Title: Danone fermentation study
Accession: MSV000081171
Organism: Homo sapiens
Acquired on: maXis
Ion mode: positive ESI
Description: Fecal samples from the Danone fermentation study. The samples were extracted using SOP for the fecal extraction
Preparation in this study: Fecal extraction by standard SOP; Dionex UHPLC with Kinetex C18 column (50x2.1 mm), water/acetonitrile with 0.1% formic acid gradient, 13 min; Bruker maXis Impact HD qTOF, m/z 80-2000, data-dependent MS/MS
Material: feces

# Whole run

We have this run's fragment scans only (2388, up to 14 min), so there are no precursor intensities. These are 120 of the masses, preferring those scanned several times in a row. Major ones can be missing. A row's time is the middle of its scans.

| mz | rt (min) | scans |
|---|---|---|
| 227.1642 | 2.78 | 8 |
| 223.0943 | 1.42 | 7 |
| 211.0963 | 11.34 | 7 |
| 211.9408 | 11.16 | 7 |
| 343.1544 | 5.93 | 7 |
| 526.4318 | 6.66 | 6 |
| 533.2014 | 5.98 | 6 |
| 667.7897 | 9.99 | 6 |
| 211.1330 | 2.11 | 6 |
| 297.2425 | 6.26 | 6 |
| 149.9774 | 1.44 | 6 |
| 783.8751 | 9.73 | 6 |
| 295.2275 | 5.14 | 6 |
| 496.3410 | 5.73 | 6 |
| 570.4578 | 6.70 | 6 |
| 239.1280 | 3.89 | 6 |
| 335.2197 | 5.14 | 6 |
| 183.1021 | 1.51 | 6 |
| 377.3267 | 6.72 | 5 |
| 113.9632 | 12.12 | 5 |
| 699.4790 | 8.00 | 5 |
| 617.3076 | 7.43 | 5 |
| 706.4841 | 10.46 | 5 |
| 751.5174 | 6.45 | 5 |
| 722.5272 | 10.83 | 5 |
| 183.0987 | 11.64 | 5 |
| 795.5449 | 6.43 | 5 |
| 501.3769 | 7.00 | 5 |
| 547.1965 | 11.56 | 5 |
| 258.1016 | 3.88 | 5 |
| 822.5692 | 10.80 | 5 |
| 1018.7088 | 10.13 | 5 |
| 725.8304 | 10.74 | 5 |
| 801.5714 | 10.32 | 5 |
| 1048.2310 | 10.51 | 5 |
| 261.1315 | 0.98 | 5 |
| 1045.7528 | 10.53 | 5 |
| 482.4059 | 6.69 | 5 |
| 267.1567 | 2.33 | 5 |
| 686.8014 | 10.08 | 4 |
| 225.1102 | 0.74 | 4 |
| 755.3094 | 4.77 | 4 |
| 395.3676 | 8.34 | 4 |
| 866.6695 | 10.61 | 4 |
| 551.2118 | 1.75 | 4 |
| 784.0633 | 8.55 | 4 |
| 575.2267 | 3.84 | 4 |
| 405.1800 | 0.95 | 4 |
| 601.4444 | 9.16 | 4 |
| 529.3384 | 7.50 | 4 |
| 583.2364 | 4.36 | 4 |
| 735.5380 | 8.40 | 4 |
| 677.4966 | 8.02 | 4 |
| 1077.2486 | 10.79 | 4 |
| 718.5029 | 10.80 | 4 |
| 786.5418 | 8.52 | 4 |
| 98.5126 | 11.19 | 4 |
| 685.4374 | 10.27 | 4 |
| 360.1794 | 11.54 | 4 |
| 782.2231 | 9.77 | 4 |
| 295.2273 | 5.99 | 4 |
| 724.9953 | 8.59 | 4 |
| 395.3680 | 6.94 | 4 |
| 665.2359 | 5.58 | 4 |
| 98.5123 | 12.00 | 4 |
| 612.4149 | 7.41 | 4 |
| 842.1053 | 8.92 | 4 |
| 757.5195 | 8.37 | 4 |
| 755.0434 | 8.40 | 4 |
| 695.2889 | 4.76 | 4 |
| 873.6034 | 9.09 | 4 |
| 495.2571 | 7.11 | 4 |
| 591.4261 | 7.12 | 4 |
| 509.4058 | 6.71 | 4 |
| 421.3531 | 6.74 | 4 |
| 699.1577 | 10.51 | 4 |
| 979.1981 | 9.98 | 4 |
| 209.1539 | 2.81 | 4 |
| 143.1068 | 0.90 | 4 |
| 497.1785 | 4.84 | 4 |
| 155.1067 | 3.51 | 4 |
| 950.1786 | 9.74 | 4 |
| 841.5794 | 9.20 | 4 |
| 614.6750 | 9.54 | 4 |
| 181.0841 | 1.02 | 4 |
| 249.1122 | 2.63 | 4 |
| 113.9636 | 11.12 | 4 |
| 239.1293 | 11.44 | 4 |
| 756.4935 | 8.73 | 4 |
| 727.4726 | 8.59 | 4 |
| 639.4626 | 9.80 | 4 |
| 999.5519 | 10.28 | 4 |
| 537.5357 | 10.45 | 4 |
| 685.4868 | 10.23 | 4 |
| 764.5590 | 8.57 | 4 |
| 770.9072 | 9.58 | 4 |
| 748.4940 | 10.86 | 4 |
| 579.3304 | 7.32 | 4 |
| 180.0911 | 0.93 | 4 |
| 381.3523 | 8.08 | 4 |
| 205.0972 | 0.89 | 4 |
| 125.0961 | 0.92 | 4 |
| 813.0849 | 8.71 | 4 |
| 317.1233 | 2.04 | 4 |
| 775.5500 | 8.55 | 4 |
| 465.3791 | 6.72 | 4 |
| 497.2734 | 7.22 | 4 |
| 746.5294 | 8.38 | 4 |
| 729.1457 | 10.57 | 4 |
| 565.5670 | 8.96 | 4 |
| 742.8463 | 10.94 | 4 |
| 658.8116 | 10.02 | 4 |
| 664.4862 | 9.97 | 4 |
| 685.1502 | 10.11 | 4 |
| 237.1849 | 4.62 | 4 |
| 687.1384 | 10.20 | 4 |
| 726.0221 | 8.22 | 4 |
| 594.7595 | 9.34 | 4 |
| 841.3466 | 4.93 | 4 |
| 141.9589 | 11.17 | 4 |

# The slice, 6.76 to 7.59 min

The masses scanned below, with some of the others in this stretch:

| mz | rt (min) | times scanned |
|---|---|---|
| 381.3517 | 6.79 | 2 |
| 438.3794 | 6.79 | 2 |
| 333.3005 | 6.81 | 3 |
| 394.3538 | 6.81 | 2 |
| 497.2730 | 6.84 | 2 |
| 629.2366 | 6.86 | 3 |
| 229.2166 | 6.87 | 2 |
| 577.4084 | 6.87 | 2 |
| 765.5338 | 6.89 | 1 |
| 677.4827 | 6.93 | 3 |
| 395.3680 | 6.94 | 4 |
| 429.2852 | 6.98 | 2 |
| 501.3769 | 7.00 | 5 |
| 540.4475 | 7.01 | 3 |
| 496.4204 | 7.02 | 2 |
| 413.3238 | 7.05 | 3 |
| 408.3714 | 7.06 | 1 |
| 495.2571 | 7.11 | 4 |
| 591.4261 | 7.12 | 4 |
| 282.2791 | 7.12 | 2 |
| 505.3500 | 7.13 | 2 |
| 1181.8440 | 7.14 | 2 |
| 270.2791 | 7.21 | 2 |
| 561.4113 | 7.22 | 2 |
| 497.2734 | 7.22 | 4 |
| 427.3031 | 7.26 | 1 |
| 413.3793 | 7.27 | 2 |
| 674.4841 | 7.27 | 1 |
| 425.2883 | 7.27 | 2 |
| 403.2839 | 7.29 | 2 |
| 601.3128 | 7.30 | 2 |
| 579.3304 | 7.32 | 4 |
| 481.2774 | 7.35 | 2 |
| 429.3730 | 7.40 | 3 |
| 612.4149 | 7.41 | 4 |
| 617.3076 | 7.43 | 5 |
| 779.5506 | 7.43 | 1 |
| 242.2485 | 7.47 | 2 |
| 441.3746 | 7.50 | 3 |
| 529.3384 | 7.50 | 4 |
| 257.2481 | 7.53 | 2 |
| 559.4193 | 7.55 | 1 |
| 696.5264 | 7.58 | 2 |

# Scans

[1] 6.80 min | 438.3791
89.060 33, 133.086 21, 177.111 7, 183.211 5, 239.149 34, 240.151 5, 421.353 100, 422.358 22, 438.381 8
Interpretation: Ion C23H52NO6+, likely [M+NH4]+ of C23H48O6; structure open. Estimated probability 0.97.
Peak assignments: 183.211: C13H27+; 239.149: C10H23O6+ (C13H29N lost); 421.353: C23H49O6+ (NH3 lost); 438.381: C23H52NO6+ (precursor)

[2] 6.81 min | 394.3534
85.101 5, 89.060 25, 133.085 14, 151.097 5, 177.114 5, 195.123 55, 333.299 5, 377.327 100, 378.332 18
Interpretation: Ion C21H48NO5+, likely [M+NH4]+ of C21H44O5; structure open. Estimated probability 0.92.
Peak assignments: 85.101: C6H13+; 151.097: C6H15O4+; 195.123: C8H19O5+ (C13H29N lost); 333.299: C19H41O4+ (C2H7NO lost); 377.327: C21H45O5+ (NH3 lost)
Structure candidates for C21H44O5 [M+NH4]+, most likely first: 2-[2-[2-(2-tridecoxyethoxy)ethoxy]ethoxy]ethanol, CCCCCCCCCCCCCOCCOCCOCCOCCO (0.26); 2-[2-[2-[2-(11-methyldodecoxy)ethoxy]ethoxy]ethoxy]ethanol, CC(C)CCCCCCCCCCOCCOCCOCCOCCO (0.03); none of these (0.71)

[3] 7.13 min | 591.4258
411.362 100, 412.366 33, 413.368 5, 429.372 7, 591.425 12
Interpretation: Ion C35H59O7+, likely [M+H]+ of C35H58O7; structure open. Estimated probability 0.95.
Peak assignments: 411.362: C29H47O+ (C6H12O6 lost); 429.372: C29H49O2+ (C6H10O5 lost); 591.425: C35H59O7+ (precursor)
Structure candidates for C35H58O7 [M+H]+, most likely first: CCC(CCC(C)C1CCC2C3C(=O)C=C4CC(OC5OC(CO)C(O)C(O)C5O)CCC4(C)C3CCC12C)C(C)C (0.47); none of these (0.53)

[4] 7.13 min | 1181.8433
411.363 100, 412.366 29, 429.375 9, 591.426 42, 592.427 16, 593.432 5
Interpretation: Appears at about the same time as scan 3, and the two masses fit one molecule, C35H58O7, as [M+H]+ there and [2M+H]+ here. The ion is then C70H117O14+.
Peak assignments: 411.363: C29H47O+; 429.375: C29H49O2+

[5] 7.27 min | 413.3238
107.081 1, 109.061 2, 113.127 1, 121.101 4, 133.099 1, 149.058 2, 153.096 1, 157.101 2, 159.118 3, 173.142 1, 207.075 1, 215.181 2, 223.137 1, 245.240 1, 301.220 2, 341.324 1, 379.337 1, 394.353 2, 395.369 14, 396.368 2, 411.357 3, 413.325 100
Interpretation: Fragments with one fitting formula: 157.101 C12H13+, 121.101 C9H13+, 107.081 C3H11N2O2+.

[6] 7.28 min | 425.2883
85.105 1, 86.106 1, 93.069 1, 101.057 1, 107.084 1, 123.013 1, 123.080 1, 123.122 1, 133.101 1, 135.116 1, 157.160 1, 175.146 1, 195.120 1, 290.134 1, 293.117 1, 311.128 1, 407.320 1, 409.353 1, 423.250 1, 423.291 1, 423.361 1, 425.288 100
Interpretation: Best ion formula, uncertain: C22H42NaO6+. A better scan would help confirm this.

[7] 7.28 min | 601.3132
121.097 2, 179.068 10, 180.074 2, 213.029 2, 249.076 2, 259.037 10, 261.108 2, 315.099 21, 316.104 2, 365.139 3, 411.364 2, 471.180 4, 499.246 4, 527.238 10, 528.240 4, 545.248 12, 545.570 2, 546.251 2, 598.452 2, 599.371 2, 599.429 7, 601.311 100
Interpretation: Ion C28H51NaO10P+, likely [M+Na]+ of C28H51O10P; structure open. Estimated probability 0.77.
Peak assignments: 179.068: C8H12NaO3+; 213.029: C7H11NaO4P+; 249.076: C13H13O5+; 499.246: C25H40O8P+; 527.238: C24H41NaO9P+ (C4H10O lost); 545.248: C24H43NaO10P+ (C4H8 lost); 601.311: C28H51NaO10P+ (precursor)

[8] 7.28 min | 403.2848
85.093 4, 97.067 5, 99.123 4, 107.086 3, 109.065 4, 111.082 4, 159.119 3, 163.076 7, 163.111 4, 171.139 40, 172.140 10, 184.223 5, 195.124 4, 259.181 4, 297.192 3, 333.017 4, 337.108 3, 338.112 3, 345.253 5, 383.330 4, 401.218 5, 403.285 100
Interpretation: Best ion formula, uncertain: C25H39O4+. Estimated probability 0.86.
Peak assignments: 107.086: C8H11+; 109.065: C7H9O+; 163.076: C10H11O2+; 163.111: C11H15O+; 171.139: C10H19O2+; 403.285: C25H39O4+ (precursor)
Structure candidates for C25H38O4 [M+H]+, most likely first: Oxprenoate, CCCC1CC2=CC(=O)CCC2(C)C2CCC3(C)C(CCC3(O)CCC(=O)O)C12 (0.07); CCCOC(=O)CCC1(O)CCC2C3CCC4=CC(=O)CCC4(C)C3CCC21C (0.03); none of these (0.90)

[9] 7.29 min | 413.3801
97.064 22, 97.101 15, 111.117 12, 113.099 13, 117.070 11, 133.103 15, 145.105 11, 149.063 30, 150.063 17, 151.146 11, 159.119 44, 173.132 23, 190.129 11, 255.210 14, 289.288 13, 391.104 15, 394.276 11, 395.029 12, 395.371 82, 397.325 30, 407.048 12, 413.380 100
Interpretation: The ion is C29H49O+. A better scan would help confirm this.

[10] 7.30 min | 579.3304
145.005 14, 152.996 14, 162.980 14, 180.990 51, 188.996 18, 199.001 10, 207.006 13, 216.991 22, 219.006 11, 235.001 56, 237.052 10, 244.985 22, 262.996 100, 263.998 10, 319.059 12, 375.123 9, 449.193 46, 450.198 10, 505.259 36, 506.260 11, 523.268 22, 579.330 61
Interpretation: Appears at about the same time as scan 7, and together they fit one molecule, C28H51O10P, as [M+Na]+ there and [M+H]+ here. The ion is then C28H52O10P+.
Peak assignments: 145.005: C5H6O3P+; 162.980: C4H4O5P+; 180.990: C4H6O6P+; 199.001: C4H8O7P+; 207.006: C6H8O6P+; 216.991: C7H6O6P+; 219.006: C7H8O6P+; 235.001: C7H8O7P+; 237.052: C8H14O6P+; 244.985: C8H6O7P+; 262.996: C8H8O8P+; 449.193: C20H34O9P+ (C8H18O lost); 505.259: C24H42O9P+ (C4H10O lost); 523.268: C24H44O10P+ (C4H8 lost); 579.330: C28H52O10P+ (precursor)

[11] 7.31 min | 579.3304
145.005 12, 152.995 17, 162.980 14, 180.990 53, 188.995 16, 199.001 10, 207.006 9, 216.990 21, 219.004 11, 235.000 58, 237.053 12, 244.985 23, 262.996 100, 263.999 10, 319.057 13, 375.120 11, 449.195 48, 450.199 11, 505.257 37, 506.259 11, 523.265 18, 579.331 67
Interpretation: Appears at about the same time as scan 7, and together they fit one molecule, C28H51O10P, as [M+Na]+ there and [M+H]+ here. So this ion is probably C28H52O10P+.
Peak assignments: 145.005: C5H6O3P+; 152.995: C3H6O5P+; 162.980: C4H4O5P+; 180.990: C4H6O6P+; 188.995: C6H6O5P+; 199.001: C4H8O7P+; 207.006: C6H8O6P+; 216.990: C7H6O6P+; 219.004: C7H8O6P+; 235.000: C7H8O7P+; 237.053: C8H14O6P+; 244.985: C8H6O7P+; 262.996: C8H8O8P+; 449.195: C20H34O9P+ (C8H18O lost); 505.257: C24H42O9P+ (C4H10O lost); 523.265: C24H44O10P+ (C4H8 lost); 579.331: C28H52O10P+ (precursor)

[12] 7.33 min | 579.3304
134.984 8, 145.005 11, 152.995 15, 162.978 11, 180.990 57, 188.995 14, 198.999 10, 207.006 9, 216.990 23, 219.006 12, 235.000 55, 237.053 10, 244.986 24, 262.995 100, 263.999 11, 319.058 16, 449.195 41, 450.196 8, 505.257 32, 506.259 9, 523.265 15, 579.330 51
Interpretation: Appears at about the same time as scan 7, and the two masses fit one molecule, C28H51O10P, as [M+Na]+ there and [M+H]+ here. So this ion is probably C28H52O10P+.
Peak assignments: 134.984: C3H4O4P+; 145.005: C5H6O3P+; 152.995: C3H6O5P+; 162.978: C4H4O5P+; 180.990: C4H6O6P+; 188.995: C6H6O5P+; 207.006: C6H8O6P+; 216.990: C7H6O6P+; 219.006: C7H8O6P+; 235.000: C7H8O7P+; 244.986: C8H6O7P+; 262.995: C8H8O8P+; 449.195: C20H34O9P+ (C8H18O lost); 505.257: C24H42O9P+ (C4H10O lost); 523.265: C24H44O10P+ (C4H8 lost); 579.330: C28H52O10P+ (precursor)

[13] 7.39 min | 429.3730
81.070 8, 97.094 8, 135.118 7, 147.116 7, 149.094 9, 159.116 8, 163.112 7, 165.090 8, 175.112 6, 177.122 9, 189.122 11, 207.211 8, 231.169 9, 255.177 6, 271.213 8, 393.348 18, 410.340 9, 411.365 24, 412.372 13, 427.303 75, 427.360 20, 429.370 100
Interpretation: Best ion formula, uncertain: C29H49O2+.

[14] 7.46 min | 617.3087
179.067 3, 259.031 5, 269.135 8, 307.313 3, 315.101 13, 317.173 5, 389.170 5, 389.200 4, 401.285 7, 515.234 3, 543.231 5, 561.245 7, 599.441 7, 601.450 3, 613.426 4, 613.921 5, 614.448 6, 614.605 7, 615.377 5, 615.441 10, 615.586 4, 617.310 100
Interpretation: Losses from the precursor: C4H8 to 561.245.

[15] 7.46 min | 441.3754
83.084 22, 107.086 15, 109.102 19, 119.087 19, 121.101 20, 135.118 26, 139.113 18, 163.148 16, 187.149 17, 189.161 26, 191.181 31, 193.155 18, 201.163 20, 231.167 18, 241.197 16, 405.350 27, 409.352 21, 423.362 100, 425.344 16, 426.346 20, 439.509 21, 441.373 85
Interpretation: The ion is C30H49O2+. A better scan would help confirm this.

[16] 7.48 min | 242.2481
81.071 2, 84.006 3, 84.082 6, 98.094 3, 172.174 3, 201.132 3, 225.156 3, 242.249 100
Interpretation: Best ion formula, uncertain: C15H32NO+. A better scan would help confirm this.

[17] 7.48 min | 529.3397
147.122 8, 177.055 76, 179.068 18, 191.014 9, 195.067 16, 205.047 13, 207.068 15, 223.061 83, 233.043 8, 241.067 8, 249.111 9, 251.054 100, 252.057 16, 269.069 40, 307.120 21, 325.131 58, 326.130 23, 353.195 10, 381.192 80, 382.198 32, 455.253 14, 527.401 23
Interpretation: Best ion formula, uncertain: C28H49O9+.

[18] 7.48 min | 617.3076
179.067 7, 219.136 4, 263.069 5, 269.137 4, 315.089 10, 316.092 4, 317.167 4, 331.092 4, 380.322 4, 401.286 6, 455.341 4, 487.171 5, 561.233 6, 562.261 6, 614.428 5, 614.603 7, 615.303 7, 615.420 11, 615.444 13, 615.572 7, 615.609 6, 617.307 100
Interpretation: Best ion formula, uncertain: C35H46NaO8+.

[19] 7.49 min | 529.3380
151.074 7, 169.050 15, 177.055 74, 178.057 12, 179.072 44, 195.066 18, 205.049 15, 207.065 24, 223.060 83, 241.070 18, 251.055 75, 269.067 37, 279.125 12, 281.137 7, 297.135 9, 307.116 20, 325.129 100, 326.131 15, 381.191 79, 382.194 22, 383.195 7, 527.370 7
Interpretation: Best ion formula, uncertain: C28H49O9+. Estimated probability 0.68.
Peak assignments: 151.074: C9H11O2+; 169.050: C8H9O4+; 177.055: C10H9O3+; 195.066: C10H11O4+; 205.049: C11H9O4+; 207.065: C11H11O4+; 223.060: C11H11O5+; 241.070: C11H13O6+; 251.055: C12H11O6+; 269.067: C12H13O7+; 281.137: C15H21O5+

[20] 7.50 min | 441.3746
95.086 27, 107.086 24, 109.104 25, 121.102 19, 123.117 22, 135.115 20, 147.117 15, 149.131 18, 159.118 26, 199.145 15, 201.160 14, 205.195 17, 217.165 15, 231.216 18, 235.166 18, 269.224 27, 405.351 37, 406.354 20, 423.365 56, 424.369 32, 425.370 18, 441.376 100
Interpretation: Losses from the precursor: H2O to 423.365. Fragments with one fitting formula: 147.117 C11H15+, 123.117 C9H15+, 121.102 C9H13+, 107.086 C8H11+, 95.086 C7H11+.

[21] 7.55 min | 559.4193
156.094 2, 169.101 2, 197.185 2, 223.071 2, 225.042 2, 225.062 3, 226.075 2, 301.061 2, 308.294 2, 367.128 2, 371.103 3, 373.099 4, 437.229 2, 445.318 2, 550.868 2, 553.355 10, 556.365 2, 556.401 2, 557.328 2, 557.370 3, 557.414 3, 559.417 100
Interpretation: Fragments with one fitting formula: 169.101 C13H13+.

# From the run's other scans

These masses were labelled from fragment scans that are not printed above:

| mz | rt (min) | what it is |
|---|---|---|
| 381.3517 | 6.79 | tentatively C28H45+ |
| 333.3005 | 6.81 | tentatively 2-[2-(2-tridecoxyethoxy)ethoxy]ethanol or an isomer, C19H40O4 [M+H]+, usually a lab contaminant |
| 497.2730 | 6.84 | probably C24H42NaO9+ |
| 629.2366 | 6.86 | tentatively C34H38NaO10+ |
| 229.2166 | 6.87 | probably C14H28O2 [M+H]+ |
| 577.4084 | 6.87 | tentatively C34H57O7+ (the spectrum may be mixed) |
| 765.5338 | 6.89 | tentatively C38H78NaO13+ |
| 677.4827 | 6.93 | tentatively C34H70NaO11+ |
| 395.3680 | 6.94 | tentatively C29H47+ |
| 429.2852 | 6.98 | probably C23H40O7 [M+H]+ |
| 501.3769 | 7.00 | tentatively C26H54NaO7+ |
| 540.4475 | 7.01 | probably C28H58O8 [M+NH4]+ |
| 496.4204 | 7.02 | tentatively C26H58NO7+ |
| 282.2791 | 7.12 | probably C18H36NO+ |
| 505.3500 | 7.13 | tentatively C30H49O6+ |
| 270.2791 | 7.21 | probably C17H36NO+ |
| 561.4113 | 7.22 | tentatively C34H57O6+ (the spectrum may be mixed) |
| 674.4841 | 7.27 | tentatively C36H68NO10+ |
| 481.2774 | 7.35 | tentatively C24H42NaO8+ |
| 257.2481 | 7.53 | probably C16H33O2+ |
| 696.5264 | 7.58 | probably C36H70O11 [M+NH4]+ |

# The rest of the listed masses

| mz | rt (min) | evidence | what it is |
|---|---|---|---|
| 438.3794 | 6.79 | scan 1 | probably C23H48O6 [M+NH4]+, in a PEG-type series, so probably a contaminant |
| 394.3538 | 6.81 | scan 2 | probably C21H44O5 [M+NH4]+, in a PEG-type series, so probably a contaminant |
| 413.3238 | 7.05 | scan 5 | unlabelled |
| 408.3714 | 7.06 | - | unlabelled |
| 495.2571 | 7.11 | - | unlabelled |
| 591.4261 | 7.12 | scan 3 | probably C35H58O7 [M+H]+ |
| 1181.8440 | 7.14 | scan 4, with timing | probably [2M+H]+ of the molecule that gives 591.4261 (C35H58O7) |
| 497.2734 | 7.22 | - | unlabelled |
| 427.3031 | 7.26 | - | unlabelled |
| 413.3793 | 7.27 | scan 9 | probably C29H49O+ |
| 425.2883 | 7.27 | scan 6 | tentatively C22H42NaO6+ |
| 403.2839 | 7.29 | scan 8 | tentatively C25H39O4+ |
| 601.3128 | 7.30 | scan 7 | probably C28H51O10P [M+Na]+ |
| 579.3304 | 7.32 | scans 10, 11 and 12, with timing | probably [M+H]+ of the molecule that gives 601.3128 (C28H51O10P) |
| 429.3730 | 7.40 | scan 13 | tentatively C29H49O2+ |
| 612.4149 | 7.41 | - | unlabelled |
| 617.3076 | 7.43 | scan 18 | tentatively C35H46NaO8+ |
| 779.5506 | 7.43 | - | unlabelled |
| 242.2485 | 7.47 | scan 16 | tentatively C15H32NO+ |
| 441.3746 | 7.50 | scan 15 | probably C30H49O2+ |
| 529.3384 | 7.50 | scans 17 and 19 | tentatively C28H49O9+ |
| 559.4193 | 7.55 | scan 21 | unlabelled |

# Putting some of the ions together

- At 7.12 min, 2 masses probably come from one molecule, C35H58O7: 591.4261 [M+H]+ and 1181.8440 [2M+H]+.
- At 7.30 min, 2 masses probably come from one molecule, C28H51O10P: 601.3128 [M+Na]+ and 579.3304 [M+H]+.